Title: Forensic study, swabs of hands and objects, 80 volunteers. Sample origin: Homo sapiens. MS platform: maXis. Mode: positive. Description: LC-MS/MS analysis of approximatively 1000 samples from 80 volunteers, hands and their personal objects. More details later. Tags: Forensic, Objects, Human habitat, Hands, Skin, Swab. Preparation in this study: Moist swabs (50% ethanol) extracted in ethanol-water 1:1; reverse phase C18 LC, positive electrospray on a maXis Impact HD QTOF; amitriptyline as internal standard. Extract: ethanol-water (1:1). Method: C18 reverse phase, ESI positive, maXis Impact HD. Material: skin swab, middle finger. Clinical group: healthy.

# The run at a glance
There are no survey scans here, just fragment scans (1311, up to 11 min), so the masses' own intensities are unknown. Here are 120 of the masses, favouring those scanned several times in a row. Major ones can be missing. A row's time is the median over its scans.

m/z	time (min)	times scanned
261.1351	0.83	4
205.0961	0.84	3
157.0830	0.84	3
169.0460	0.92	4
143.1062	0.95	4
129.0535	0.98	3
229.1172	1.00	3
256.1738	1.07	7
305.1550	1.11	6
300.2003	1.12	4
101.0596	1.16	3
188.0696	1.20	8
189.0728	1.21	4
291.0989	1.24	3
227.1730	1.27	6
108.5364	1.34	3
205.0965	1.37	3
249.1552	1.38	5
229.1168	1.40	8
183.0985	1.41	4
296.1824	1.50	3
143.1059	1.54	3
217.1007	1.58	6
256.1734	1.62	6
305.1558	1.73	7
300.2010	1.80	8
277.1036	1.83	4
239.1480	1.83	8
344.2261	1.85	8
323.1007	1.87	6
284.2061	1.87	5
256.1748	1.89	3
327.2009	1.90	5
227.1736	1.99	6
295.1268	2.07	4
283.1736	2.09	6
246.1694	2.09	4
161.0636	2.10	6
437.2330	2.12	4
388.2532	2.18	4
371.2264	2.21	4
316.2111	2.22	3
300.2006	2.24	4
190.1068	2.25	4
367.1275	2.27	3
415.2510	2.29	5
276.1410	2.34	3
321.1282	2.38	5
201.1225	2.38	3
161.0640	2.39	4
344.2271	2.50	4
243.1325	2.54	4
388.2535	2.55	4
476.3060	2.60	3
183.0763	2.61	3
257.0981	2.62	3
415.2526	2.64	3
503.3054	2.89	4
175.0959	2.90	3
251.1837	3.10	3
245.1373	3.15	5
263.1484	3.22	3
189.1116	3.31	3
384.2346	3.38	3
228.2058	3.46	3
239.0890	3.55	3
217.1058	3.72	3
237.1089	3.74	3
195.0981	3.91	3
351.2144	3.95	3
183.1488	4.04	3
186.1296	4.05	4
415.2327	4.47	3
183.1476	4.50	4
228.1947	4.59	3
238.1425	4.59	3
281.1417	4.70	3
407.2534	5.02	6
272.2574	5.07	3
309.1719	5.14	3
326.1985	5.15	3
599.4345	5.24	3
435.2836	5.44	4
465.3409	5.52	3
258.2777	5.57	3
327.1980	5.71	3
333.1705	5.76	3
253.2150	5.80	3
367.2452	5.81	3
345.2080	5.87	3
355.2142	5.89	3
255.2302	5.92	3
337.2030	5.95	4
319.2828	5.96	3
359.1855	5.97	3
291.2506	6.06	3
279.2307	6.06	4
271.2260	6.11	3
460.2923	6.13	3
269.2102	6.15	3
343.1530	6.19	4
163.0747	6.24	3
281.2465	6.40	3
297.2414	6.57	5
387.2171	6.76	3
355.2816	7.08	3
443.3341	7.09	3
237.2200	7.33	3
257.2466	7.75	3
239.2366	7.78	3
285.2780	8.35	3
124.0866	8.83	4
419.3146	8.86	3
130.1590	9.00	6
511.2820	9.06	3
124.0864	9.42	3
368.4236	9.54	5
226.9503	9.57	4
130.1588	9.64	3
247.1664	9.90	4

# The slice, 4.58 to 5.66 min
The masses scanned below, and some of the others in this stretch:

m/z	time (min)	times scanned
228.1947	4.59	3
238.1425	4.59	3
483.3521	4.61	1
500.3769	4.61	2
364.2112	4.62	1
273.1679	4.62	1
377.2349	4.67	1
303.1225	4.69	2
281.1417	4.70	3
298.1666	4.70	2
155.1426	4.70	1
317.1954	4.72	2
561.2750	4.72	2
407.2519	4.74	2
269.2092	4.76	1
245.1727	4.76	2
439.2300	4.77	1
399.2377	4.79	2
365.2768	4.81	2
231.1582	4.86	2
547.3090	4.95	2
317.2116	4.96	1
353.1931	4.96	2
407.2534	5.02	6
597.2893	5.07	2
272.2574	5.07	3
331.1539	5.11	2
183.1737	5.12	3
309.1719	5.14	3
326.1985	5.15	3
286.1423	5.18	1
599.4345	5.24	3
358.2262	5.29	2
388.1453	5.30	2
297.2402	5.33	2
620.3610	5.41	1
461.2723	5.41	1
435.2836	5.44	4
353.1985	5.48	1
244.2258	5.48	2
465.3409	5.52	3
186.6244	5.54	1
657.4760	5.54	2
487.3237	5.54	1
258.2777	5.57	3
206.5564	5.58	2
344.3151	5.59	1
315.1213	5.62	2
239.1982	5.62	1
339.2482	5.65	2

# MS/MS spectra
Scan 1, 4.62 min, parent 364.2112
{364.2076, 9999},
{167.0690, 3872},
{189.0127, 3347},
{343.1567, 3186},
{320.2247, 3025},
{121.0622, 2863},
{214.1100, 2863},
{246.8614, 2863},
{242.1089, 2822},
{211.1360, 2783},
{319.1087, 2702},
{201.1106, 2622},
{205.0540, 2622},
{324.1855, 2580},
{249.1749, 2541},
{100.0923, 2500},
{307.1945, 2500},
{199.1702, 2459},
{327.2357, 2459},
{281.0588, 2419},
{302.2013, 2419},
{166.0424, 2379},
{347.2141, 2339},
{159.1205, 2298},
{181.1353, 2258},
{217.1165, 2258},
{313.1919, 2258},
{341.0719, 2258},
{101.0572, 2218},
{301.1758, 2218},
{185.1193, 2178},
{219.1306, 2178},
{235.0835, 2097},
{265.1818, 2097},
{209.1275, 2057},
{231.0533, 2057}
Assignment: Ion formula probably C18H31NNaO5+. This ion alone may not settle the call. Much of the strong signal is not assigned to this ion.

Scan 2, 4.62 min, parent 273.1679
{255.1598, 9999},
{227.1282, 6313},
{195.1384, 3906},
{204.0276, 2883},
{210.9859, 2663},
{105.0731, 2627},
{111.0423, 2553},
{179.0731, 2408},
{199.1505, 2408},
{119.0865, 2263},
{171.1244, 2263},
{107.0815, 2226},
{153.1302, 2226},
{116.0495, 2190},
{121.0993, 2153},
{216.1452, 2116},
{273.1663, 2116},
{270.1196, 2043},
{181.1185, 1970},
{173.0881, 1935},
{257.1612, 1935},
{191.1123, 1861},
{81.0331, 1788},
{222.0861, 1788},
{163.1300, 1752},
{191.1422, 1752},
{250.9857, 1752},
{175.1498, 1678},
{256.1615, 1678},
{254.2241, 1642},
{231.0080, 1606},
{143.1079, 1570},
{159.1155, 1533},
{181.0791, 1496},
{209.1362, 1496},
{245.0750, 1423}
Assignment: Candidate ion formulas, none certain: C14H25O5+ 0.37. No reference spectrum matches.

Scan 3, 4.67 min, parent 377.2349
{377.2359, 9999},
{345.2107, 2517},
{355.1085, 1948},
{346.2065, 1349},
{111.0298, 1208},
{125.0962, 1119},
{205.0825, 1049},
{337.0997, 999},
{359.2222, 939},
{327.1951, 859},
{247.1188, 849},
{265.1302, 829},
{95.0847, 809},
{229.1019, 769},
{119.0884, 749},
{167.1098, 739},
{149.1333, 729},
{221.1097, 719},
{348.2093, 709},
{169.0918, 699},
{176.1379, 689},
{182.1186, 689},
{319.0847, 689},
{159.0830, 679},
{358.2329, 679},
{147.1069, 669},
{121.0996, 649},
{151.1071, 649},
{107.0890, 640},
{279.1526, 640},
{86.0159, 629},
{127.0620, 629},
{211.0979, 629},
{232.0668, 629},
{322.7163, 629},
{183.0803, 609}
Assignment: Small ions: 151.1071 C5H15N2O3+, 125.0962 C8H13O+, 95.0847 C7H11+. No formula scored well. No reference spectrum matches.

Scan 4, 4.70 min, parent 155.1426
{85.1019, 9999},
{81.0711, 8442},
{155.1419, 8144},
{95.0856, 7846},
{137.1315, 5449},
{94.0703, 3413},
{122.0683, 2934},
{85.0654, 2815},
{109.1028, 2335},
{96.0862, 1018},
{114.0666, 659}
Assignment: Ion C10H19O+, likely [M+H]+ of C10H18O; structure open. This scan alone may not settle the call. (p = 0.85).
Ranked candidates for C10H18O [M+H]+:
  Terpinen-4-ol, CC1=CCC(O)(C(C)C)CC1 0.26
  beta-Terpineol, C=C(C)C1CCC(C)(O)CC1 0.07
  Neo-dihydrocarveol, C=C(C)C1CCC(C)C(O)C1 0.07
  menthone, CC1CCC(C(C)C)C(=O)C1 0.05
  gamma-Terpineol, CC(C)=C1CCC(C)(O)CC1 0.04
  other 0.51
Fragment ions:
  85.0654 C5H9O+ (C5H10 lost)
  85.1019 C6H13+ (C4H6O lost)
  95.0856 C7H11+ (C3H8O lost)
  137.1315 C10H17+ (H2O lost)
  155.1419 C10H19O+ (precursor)

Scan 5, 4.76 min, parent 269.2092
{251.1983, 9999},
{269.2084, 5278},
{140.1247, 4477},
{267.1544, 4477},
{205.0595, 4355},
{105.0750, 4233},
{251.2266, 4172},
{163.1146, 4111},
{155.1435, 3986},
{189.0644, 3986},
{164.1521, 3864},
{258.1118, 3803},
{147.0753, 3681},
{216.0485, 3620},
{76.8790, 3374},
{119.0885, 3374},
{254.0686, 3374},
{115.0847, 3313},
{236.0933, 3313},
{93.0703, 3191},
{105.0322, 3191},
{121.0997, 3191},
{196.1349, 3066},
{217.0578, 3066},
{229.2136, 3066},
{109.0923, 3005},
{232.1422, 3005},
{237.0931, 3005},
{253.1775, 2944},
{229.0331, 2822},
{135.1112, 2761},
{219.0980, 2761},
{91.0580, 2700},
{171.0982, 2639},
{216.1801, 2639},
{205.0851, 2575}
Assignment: Ion formula probably C16H29O3+. Much of the strong signal is not assigned to this ion.

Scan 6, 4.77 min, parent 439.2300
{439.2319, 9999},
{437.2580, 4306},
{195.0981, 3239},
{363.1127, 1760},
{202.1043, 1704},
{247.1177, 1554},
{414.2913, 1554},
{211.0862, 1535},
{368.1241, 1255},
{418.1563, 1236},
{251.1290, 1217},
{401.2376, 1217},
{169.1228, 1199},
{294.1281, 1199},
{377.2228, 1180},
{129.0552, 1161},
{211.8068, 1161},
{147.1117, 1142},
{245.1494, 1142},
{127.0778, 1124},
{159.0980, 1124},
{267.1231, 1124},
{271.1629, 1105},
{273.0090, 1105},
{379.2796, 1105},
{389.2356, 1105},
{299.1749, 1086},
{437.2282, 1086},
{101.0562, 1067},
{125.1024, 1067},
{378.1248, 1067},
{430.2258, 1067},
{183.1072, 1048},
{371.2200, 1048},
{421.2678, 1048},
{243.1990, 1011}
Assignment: Small ions: 169.1228 C10H17O2+, 147.1117 C6H15N2O2+. No formula scored well. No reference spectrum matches.

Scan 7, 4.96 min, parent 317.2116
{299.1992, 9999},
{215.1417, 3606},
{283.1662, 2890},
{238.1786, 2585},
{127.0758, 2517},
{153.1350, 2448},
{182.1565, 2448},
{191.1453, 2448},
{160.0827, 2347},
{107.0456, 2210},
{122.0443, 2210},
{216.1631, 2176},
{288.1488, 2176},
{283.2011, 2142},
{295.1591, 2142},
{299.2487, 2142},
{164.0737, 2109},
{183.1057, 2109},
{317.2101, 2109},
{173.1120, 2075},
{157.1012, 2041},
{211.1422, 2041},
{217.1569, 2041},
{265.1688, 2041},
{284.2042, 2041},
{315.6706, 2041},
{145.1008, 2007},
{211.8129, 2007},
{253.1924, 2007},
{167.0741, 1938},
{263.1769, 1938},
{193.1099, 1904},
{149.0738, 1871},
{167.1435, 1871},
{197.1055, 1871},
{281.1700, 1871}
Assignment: Ion formula probably C20H29O3+. Much of the strong signal is not assigned to this ion.

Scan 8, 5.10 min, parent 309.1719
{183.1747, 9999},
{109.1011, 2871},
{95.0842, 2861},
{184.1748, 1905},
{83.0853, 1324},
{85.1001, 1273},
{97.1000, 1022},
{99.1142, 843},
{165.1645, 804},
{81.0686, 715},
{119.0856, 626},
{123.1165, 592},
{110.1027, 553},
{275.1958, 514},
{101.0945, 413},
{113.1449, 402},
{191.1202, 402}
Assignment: Ion C14H29O5S+, likely [M+H]+ of C14H28O5S; structure open. (p = 0.91).
Ranked candidates for C14H28O5S [M+H]+:
  2-dodecanoyloxyethanesulfonic acid, CCCCCCCCCCCC(=O)OCCS(=O)(=O)O 0.43
  other 0.57
Fragment ions:
  81.0686 C6H9+
  83.0853 C6H11+
  85.1001 C6H13+
  95.0842 C7H11+
  97.1000 C7H13+
  109.1011 C8H13+
  119.0856 C9H11+
  123.1165 C9H15+
  165.1645 C12H21+
  183.1747 C12H23O+

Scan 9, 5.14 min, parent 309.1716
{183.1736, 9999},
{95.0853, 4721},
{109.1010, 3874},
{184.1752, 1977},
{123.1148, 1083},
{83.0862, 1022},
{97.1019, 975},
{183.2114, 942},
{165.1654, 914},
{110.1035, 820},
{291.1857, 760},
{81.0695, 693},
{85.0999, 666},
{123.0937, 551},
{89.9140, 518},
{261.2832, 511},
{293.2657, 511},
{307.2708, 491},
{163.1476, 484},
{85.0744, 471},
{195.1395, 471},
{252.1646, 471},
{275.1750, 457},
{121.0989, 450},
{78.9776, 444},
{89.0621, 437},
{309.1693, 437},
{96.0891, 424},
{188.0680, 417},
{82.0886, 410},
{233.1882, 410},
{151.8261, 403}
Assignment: Ion C14H29O5S+, likely [M+H]+ of C14H28O5S; structure open. (p = 0.90).
Ranked candidates for C14H28O5S [M+H]+:
  2-dodecanoyloxyethanesulfonic acid, CCCCCCCCCCCC(=O)OCCS(=O)(=O)O 0.43
  other 0.57
Fragment ions:
  81.0695 C6H9+
  83.0862 C6H11+
  85.0999 C6H13+
  95.0853 C7H11+
  97.1019 C7H13+
  109.1010 C8H13+
  163.1476 C12H19+
  183.1736 C12H23O+
  183.2114 C13H27+
  309.1693 C14H29O5S+ (precursor)

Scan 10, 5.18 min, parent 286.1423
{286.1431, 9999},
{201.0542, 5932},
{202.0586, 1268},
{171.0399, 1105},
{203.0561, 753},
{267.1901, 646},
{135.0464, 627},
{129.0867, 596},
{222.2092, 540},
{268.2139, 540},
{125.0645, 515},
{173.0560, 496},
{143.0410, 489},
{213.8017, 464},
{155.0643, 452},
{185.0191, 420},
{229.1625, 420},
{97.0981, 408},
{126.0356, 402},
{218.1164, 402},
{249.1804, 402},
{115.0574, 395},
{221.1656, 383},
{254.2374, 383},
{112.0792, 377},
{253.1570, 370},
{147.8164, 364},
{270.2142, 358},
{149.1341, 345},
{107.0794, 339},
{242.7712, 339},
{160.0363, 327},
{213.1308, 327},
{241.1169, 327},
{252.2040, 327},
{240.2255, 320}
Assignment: Composition C17H20NO3+; not identified further. (p = 1.00). Class: Benzodioxoles.
Fragment ions:
  201.0542 C12H9O3+ (C5H11N lost)
  218.1164 C13H16NO2+ (C4H4O lost)
  286.1431 C17H20NO3+ (precursor)

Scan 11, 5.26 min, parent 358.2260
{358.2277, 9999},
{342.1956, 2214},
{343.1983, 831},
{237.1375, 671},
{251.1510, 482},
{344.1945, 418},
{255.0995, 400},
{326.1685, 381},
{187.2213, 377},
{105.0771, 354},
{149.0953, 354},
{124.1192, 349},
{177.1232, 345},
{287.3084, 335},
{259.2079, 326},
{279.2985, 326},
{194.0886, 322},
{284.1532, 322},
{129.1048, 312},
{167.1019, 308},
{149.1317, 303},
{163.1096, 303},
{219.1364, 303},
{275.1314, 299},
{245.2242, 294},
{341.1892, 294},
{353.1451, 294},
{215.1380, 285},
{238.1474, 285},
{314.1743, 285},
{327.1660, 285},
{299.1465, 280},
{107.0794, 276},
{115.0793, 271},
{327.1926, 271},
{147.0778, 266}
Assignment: Ion formula probably C24H28N3+.

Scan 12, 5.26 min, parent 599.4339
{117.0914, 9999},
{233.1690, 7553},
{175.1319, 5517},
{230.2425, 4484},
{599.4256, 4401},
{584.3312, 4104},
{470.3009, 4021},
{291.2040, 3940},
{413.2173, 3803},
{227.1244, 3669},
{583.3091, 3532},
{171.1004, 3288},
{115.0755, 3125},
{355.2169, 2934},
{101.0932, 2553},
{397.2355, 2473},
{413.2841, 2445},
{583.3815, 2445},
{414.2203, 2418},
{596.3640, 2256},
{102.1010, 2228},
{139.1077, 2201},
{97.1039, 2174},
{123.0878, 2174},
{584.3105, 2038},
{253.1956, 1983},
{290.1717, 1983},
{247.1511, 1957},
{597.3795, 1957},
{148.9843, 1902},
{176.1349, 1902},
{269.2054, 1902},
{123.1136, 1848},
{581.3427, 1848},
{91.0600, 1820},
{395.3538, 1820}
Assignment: Ion formula probably C30H63O11+. This scan alone may not settle the call. Much of the strong signal is not assigned to this ion.

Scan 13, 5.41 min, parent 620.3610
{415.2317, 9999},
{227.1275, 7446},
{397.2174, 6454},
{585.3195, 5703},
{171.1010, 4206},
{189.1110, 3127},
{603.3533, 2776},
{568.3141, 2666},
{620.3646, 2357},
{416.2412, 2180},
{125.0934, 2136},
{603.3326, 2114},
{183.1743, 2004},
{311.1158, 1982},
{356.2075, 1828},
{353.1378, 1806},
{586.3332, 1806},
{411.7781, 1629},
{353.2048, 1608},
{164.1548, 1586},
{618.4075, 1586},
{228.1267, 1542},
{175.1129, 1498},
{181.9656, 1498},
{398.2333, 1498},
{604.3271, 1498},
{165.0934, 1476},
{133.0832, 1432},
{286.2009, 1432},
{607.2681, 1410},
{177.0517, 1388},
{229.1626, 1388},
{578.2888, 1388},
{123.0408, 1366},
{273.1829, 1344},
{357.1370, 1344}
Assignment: Ion formula probably C30H54NO12+. This ion alone may not settle the call.

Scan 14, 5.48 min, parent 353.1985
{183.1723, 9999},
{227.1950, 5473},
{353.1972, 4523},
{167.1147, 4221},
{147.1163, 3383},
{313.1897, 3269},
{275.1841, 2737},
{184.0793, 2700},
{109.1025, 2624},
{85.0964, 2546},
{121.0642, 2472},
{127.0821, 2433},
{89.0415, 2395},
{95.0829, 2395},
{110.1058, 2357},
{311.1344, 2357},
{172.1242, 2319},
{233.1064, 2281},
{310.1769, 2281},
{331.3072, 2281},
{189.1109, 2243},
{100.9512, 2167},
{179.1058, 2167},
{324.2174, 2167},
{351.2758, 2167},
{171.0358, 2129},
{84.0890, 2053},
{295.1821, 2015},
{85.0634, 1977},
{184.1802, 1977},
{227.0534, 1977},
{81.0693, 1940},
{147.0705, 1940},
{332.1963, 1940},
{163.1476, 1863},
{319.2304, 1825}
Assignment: Small ions: 163.1476 C12H19+, 147.1163 C11H15+, 81.0693 C6H9+. No formula scored well. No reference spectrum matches.

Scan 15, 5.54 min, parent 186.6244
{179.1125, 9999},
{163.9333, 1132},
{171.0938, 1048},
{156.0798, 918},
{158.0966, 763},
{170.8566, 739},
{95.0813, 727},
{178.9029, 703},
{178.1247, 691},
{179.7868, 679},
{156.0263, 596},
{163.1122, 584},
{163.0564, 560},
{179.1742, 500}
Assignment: No formula scored well. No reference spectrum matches.

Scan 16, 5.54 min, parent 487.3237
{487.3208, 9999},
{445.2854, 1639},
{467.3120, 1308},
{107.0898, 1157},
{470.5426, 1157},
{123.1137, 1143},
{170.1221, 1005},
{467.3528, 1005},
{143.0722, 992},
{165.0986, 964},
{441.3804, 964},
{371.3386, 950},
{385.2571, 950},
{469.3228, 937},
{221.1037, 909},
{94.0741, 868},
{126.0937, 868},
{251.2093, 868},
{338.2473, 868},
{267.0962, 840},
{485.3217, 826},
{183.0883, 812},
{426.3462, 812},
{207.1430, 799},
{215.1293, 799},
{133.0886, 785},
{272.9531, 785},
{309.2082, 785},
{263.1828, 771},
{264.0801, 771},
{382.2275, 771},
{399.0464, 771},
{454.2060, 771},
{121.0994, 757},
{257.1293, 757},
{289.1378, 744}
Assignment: Ion formula probably C24H48NaO8+. This ion alone may not settle the call.

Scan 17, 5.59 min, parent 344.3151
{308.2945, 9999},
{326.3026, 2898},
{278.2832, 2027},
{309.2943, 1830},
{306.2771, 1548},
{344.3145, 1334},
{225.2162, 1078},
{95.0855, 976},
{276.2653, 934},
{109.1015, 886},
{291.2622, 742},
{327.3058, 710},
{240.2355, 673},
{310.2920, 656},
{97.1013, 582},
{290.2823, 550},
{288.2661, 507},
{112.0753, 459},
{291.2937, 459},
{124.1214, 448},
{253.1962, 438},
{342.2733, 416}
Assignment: Ion C20H42NO3+, likely [M+H]+ of C20H41NO3; structure open. (p = 0.93).
Fragment ions:
  95.0855 C7H11+
  97.1013 C7H13+
  109.1015 C8H13+
  112.0753 C6H10NO+
  278.2832 C19H36N+
  290.2823 C20H36N+ (3 H2O lost)
  308.2945 C20H38NO+ (2 H2O lost)
  326.3026 C20H40NO2+ (H2O lost)
  344.3145 C20H42NO3+ (precursor)

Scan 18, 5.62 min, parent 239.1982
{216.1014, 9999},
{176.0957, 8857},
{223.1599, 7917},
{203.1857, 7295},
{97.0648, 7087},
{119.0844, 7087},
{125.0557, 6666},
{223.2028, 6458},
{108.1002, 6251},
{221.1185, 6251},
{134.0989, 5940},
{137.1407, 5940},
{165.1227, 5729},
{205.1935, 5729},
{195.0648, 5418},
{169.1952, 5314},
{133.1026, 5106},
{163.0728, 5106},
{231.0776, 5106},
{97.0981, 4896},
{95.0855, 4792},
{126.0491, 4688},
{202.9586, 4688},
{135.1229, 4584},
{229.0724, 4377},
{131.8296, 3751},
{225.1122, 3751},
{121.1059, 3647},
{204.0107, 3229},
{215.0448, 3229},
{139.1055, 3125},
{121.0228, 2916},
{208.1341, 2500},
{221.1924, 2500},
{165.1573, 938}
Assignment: Small ions: 169.1952 C12H25+. No formula scored well. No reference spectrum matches.

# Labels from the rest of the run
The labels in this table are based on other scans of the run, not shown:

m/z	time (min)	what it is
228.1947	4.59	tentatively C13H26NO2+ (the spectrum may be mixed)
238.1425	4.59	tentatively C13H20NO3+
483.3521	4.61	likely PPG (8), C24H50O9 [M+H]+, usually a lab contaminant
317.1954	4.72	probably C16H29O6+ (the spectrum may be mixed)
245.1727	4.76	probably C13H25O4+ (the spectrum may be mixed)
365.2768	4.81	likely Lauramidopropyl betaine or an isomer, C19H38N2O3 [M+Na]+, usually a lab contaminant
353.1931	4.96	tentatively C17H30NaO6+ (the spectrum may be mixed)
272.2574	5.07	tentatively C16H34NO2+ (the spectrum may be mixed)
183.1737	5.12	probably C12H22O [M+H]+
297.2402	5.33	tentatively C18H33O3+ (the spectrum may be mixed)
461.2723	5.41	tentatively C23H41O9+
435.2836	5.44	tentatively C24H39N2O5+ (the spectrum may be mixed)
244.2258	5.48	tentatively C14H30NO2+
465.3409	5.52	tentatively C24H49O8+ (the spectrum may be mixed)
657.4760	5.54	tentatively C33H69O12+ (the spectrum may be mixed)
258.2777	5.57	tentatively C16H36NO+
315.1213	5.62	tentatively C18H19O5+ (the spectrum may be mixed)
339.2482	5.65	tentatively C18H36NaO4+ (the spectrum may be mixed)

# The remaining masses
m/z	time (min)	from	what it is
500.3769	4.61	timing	probably [M+NH4]+ of the molecule that gives 483.3521 (likely PPG (8)), usually a lab contaminant
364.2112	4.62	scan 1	tentatively C18H31NNaO5+ (the spectrum may be mixed)
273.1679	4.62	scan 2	not assigned
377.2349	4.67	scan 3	not assigned
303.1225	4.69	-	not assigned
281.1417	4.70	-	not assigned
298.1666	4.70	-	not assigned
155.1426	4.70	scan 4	probably C10H18O [M+H]+
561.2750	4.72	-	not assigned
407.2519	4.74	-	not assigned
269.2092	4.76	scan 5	tentatively C16H29O3+ (the spectrum may be mixed)
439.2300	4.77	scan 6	not assigned
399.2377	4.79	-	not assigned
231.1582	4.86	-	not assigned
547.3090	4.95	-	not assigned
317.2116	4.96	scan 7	tentatively C20H29O3+ (the spectrum may be mixed)
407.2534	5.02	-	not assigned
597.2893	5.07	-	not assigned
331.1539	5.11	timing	probably [M+Na]+ of the molecule that gives 309.1719 (C14H28O5S)
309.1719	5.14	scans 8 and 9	probably C14H28O5S [M+H]+
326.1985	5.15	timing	probably [M+NH4]+ of the molecule that gives 309.1719 (C14H28O5S)
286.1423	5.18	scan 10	C17H20NO3+
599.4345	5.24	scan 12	tentatively C30H63O11+ (the spectrum may be mixed)
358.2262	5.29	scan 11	tentatively C24H28N3+
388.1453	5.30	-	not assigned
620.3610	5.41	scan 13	tentatively C30H54NO12+
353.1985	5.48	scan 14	not assigned
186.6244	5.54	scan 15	not assigned
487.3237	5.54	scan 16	tentatively C24H48NaO8+
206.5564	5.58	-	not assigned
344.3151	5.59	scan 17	probably C20H41NO3 [M+H]+
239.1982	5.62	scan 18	not assigned

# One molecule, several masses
- At 4.61 min, 2 masses probably come from one molecule, likely PPG (8) (C24H50O9), usually a lab contaminant: 483.3521 [M+H]+ and 500.3769 [M+NH4]+.
- At 5.14 min, 3 masses probably come from one molecule, C14H28O5S: 309.1719 [M+H]+, 331.1539 [M+Na]+ and 326.1985 [M+NH4]+.